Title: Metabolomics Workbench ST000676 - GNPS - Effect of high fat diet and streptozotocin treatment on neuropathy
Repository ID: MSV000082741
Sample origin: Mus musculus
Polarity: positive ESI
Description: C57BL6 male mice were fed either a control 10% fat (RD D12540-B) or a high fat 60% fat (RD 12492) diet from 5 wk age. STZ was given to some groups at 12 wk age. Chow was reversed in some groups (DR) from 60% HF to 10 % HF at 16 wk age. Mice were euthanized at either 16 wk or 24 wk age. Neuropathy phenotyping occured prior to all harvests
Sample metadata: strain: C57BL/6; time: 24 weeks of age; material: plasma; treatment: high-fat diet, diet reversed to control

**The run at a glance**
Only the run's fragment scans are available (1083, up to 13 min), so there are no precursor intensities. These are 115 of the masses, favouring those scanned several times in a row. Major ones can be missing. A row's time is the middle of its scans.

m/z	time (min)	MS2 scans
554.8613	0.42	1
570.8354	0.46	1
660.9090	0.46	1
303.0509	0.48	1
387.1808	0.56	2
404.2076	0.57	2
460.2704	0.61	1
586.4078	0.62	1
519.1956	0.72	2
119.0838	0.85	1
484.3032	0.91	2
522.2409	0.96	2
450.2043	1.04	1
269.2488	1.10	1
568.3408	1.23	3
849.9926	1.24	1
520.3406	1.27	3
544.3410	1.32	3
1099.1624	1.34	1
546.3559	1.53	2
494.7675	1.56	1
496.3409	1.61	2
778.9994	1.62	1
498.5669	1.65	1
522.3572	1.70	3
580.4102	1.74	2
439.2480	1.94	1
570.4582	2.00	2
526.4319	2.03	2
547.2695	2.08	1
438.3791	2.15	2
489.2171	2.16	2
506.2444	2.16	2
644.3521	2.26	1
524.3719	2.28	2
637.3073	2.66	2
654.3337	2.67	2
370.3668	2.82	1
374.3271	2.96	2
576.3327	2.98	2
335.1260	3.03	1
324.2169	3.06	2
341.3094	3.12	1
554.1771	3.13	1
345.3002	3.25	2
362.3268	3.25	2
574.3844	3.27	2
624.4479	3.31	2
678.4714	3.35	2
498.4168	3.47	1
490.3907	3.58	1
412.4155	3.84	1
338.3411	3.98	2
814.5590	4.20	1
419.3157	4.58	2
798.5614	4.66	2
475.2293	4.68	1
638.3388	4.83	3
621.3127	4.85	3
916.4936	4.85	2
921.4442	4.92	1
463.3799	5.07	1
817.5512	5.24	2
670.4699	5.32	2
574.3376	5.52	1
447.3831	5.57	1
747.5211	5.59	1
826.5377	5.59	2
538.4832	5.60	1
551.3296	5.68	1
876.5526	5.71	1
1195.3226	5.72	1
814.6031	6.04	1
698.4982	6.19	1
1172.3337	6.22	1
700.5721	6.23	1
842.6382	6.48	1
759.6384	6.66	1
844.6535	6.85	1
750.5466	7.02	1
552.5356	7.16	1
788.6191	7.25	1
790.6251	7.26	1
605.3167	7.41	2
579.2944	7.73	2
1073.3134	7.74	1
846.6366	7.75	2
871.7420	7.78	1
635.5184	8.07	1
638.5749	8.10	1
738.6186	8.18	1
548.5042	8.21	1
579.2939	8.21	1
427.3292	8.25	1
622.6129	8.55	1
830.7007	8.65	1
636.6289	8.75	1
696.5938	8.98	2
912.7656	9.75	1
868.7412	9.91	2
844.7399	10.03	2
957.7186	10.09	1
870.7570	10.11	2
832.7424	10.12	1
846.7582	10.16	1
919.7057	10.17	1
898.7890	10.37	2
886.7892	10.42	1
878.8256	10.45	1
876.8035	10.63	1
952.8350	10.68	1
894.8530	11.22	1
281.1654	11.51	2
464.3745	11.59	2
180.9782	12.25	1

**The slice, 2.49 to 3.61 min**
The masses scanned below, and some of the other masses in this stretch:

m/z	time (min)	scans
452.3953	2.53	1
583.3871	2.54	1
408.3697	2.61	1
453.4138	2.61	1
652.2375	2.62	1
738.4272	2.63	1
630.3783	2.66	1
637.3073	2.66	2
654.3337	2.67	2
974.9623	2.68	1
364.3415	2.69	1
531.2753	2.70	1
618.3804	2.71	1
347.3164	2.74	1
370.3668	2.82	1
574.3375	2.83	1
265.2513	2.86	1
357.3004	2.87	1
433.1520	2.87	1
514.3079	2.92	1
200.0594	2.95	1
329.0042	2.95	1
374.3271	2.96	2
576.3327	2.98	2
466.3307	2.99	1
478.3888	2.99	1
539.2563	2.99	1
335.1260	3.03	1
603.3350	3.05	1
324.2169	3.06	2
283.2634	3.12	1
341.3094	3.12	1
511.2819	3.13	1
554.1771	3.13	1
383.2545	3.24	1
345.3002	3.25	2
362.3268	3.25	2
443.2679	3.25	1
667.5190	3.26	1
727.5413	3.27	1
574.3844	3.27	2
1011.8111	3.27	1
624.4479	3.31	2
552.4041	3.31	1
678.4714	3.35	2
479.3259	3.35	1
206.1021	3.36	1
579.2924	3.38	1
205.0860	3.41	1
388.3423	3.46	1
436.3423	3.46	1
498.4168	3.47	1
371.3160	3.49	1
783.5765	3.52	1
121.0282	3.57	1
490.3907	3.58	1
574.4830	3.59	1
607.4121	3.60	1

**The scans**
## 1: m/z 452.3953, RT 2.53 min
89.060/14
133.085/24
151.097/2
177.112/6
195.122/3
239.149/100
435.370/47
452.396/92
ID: Assigned ions: 435.370 C24H51O6+, 239.149 C10H23O6+. Ion C24H54NO6+, likely [M+NH4]+ of C24H50O6; structure open. Estimated probability 0.98. Likely class: Organooxygen compounds.
Chance of each structure for C24H50O6 [M+NH4]+:
- CCCCCCCCCCCCCCOCCOCCOCCOCCOCCO (0.43)
- CCCCCCCCCCCCC(C)OCCOCCOCCOCCOCCO (in silico) (0.05)
- not listed (0.52)

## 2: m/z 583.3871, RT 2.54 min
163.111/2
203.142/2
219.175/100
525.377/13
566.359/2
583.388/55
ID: Fragment formulas: 525.377 C31H49N4O3+, 219.175 C15H23O+. Ion formula probably C33H51N4O5+. Estimated probability 0.57.
Chance of each structure for C33H47N3O5 [M+NH4]+:
- CC(C)(C)c1cc(Cn2c(=O)[nH]c(=O)n(Cc3cc(C(C)(C)C)c(O)c(C(C)(C)C)c3)c2=O)cc(C(C)(C)C)c1O (0.46)
- not listed (0.54)

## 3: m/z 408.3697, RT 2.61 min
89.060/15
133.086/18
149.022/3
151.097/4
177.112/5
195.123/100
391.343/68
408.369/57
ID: Losses from the precursor: NH3 to 391.343. Tentatively 2-[2-[2-(2-tetradecoxyethoxy)ethoxy]ethoxy]ethanol, CCCCCCCCCCCCCCOCCOCCOCCOCCO or a related isomer (C22H46O5, [M+NH4]+). Estimated probability 0.51. Likely class: Organooxygen compounds.

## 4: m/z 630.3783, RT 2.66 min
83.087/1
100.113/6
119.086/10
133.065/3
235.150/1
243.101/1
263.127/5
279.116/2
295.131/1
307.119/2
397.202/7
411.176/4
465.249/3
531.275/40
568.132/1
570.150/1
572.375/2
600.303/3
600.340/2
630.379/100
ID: Small ions: 119.086 C9H11+, 100.113 C6H14N+. Formula candidates: C32H57NO9P+ 0.21.

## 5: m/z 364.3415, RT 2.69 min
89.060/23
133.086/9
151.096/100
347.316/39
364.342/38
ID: Losses from the precursor: NH3 to 347.316. Assigned product ions: 347.316 C20H43O4+, 151.096 C6H15O4+. Likely 2-[2-(2-tetradecoxyethoxy)ethoxy]ethanol, CCCCCCCCCCCCCCOCCOCCOCCO or a close isomer (C20H42O4, [M+NH4]+). Estimated probability 0.72. Likely class: Organooxygen compounds.

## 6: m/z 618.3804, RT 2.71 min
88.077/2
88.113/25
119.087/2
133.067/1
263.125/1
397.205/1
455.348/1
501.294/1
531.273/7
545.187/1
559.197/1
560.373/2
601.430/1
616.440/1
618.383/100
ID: Small ions: 88.113 C5H14N+, 88.077 C4H10NO+.

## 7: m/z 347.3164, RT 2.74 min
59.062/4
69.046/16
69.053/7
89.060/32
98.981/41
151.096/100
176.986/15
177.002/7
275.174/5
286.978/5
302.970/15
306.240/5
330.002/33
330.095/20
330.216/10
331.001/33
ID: Comes out with scan 5, and the two masses fit one molecule, C20H42O4, as [M+NH4]+ there and [M+H]+ here. So this ion is probably C20H43O4+.

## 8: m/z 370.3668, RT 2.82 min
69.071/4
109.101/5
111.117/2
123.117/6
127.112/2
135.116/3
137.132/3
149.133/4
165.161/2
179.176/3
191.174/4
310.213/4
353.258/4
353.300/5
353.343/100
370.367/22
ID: Formula candidates: C23H48NO2+ 0.73. The first would be C23H47NO2 as [M+H]+. Under C23H48NO2+: fragment formulas: 353.343 C23H45O2+, 123.117 C9H15+.

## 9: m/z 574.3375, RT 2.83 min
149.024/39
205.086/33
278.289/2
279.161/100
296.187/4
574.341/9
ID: Ion formula probably C32H48NO8+. This ion alone may not settle the call. Estimated probability 0.87.

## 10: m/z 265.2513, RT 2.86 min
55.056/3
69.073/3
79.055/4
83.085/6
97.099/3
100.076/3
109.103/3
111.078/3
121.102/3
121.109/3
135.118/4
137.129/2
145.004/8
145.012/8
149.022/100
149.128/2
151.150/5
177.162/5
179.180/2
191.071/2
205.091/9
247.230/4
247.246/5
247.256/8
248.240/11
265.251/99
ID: Ion formula probably C18H33O+. This spectrum alone may not be enough to confirm it.

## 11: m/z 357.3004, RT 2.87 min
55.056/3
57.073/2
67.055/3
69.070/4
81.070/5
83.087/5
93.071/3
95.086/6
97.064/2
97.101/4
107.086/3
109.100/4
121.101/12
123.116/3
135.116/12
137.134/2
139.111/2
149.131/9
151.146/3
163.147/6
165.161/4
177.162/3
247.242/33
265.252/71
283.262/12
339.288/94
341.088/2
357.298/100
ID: [M+H]+ of MG 18:1, C21H40O4; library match, given at the level the spectrum supports. (monoacylglycerol)

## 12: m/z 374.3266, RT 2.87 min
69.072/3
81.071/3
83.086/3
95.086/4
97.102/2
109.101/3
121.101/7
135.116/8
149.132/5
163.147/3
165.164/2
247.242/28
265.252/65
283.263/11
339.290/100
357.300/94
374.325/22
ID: Fragments: 357.300 C21H41O4+, 339.290 C21H39O3+, 265.252 C18H33O+. [M+NH4]+ of MG 18:1, C21H40O4. Estimated probability 0.91.

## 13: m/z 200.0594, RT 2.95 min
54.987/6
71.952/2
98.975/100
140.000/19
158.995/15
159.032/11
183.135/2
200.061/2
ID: Probably not a sample metabolite as such: calcium adduct ion, CaC7H14NO3+. Estimated probability 0.58.

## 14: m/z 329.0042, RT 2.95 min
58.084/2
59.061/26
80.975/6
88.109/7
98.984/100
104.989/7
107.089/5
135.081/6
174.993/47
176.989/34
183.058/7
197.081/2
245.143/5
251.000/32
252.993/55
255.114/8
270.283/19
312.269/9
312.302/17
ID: Small ions: 59.061 C2H7N2+. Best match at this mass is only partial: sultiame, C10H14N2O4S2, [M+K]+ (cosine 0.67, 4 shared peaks).

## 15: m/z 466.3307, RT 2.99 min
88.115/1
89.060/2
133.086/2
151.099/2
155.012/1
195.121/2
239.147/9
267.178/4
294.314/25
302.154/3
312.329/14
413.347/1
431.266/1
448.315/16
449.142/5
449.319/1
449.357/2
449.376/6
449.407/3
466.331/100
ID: The ion is C23H49NO6P+. This scan alone may not settle the call.

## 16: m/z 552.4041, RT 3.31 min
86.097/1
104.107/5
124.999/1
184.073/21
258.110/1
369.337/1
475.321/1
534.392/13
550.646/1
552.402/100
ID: Assigned ions: 534.392 C28H57NO6P+, 184.073 C5H15NO4P+, 104.107 C5H14NO+. [M+H]+ of LPC 20:0, C28H58NO7P (rule-based lipid annotation).

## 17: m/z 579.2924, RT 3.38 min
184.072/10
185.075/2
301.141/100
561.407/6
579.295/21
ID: The ion is C32H44NaO8+. Estimated probability 0.94.

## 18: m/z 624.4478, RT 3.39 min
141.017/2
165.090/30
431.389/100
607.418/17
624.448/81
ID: Fragment formulas: 607.418 C35H59O8+, 431.389 C29H51O2+. Ion C35H62NO8+, likely [M+NH4]+ of C35H58O8; structure open. Estimated probability 1.00. Likely class: Prenol lipids.
Chance of each structure for C35H58O8 [M+NH4]+:
- Cc1c(C)c2c(c(C)c1OC1OC(C(=O)O)C(O)C(O)C1O)CCC(C)(CCCC(C)CCCC(C)CCCC(C)C)O2 (in silico) (0.23)
- not listed (0.77)

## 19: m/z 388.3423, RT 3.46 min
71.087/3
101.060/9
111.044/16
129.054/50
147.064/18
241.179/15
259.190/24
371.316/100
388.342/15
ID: Fragment formulas: 371.316 C22H43O4+, 259.190 C14H27O4+, 129.054 C6H9O3+. The ion is C22H46NO4+. Estimated probability 1.00. Likely class: Fatty Acyls.

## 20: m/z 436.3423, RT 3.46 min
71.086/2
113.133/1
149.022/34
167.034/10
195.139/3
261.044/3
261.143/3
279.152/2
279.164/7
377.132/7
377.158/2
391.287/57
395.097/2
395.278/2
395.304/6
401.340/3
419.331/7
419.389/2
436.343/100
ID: Ion C26H46NO4+, likely [M+NH4]+ of C26H42O4; structure open. Estimated probability 0.92. Likely class: Benzene and substituted derivatives.

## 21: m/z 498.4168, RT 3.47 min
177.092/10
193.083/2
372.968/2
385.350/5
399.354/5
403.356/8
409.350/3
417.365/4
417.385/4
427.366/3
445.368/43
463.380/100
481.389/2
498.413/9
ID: Ion C29H56NO5+, likely [M+NH4]+ of C29H52O5; structure open. Estimated probability 0.96.

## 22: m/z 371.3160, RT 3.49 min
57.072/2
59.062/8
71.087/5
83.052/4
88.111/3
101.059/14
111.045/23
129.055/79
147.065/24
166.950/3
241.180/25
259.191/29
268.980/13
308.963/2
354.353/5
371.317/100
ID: Tentative: Di(2-ethylhexyl) adipate (C22H42O4, [M+H]+), CCCCC(CC)COC(=O)CCCCC(=O)OCC(CC)CCCC, or a close isomer.

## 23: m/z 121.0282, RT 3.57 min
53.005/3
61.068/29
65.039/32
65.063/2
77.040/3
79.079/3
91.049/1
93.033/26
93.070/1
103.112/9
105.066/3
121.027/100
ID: The ion is C7H5O2+. Estimated probability 0.94.

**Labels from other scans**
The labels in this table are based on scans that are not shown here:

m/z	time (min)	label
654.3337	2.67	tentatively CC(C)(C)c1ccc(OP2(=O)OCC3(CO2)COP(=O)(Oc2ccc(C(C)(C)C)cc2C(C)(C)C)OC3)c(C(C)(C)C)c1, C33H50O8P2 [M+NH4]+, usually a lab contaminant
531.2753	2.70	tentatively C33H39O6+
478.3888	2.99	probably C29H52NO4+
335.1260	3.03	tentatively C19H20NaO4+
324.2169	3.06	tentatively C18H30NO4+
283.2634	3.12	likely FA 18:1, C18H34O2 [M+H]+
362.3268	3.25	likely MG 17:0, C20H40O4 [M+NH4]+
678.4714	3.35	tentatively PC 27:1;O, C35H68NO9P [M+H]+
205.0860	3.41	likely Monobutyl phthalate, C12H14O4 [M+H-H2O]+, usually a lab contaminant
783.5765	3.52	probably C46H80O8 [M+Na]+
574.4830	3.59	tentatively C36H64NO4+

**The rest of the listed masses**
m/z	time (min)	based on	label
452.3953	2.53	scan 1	probably C24H50O6 [M+NH4]+, in a PEG-type series, so probably a contaminant
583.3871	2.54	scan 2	tentatively C33H51N4O5+
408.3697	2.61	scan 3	tentatively 2-[2-[2-(2-tetradecoxyethoxy)ethoxy]ethoxy]ethanol or an isomer, C22H46O5 [M+NH4]+, usually a lab contaminant
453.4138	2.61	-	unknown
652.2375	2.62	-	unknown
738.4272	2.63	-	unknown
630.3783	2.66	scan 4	unknown
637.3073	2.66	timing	probably [M+H]+ of the molecule that gives 654.3337 (C33H50O8P2), usually a lab contaminant
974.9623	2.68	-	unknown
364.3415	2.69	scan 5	likely 2-[2-(2-tetradecoxyethoxy)ethoxy]ethanol or an isomer, C20H42O4 [M+NH4]+, usually a lab contaminant
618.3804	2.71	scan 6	unknown
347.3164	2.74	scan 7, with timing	probably [M+H]+ of the molecule that gives 364.3415 (likely 2-[2-(2-tetradecoxyethoxy)ethoxy]ethanol or an isomer), usually a lab contaminant
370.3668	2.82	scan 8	unknown
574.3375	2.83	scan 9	tentatively C32H48NO8+
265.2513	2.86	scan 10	tentatively C18H33O+
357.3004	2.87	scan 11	putatively MG 18:1, C21H40O4 [M+H]+
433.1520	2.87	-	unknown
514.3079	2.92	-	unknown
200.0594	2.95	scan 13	probably a calcium adduct ion
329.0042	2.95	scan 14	unknown
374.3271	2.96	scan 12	MG 18:1, C21H40O4 [M+NH4]+
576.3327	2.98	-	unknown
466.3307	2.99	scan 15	probably C23H49NO6P+
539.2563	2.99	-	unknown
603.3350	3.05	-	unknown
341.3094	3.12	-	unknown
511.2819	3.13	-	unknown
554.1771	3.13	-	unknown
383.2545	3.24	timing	probably [M+K]+ of the molecule that gives 362.3268 (likely MG 17:0)
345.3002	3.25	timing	probably [M+H]+ of the molecule that gives 362.3268 (likely MG 17:0)
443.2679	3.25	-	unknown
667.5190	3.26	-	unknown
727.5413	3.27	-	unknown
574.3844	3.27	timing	probably [M+Na]+ of the molecule that gives 552.4041 (LPC 20:0)
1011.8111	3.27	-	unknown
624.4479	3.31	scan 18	probably C35H58O8 [M+NH4]+
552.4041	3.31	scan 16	LPC 20:0, C28H58NO7P [M+H]+
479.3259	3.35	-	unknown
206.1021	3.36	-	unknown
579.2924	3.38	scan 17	C32H44NaO8+
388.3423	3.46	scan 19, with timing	probably [M+NH4]+ of the molecule that gives 371.3160 (tentatively Di(2-ethylhexyl) adipate or an isomer), usually a lab contaminant
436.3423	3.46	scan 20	probably C26H42O4 [M+NH4]+
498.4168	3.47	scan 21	probably C29H52O5 [M+NH4]+
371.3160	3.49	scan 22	tentatively Di(2-ethylhexyl) adipate or an isomer, C22H42O4 [M+H]+, usually a lab contaminant
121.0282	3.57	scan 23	C7H5O2+
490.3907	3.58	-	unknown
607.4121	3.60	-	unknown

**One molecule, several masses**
- At 2.67 min, 2 masses probably come from one molecule, tentatively CC(C)(C)c1ccc(OP2(=O)OCC3(CO2)COP(=O)(Oc2ccc(C(C)(C)C)cc2C(C)(C)C)OC3)c(C(C)(C)C)c1 (C33H50O8P2), usually a lab contaminant: 654.3337 [M+NH4]+ and 637.3073 [M+H]+.
- At 2.69 min, 2 masses probably come from one molecule, likely 2-[2-(2-tetradecoxyethoxy)ethoxy]ethanol or an isomer (C20H42O4), usually a lab contaminant: 364.3415 [M+NH4]+ and 347.3164 [M+H]+.
- At 3.25 min, 3 masses probably come from one molecule, likely MG 17:0 (C20H40O4): 362.3268 [M+NH4]+, 345.3002 [M+H]+ and 383.2545 [M+K]+.
- At 3.31 min, 2 masses probably come from one molecule, LPC 20:0 (C28H58NO7P): 552.4041 [M+H]+ and 574.3844 [M+Na]+.
- At 3.49 min, 2 masses probably come from one molecule, tentatively Di(2-ethylhexyl) adipate or an isomer (C22H42O4), usually a lab contaminant: 371.3160 [M+H]+ and 388.3423 [M+NH4]+.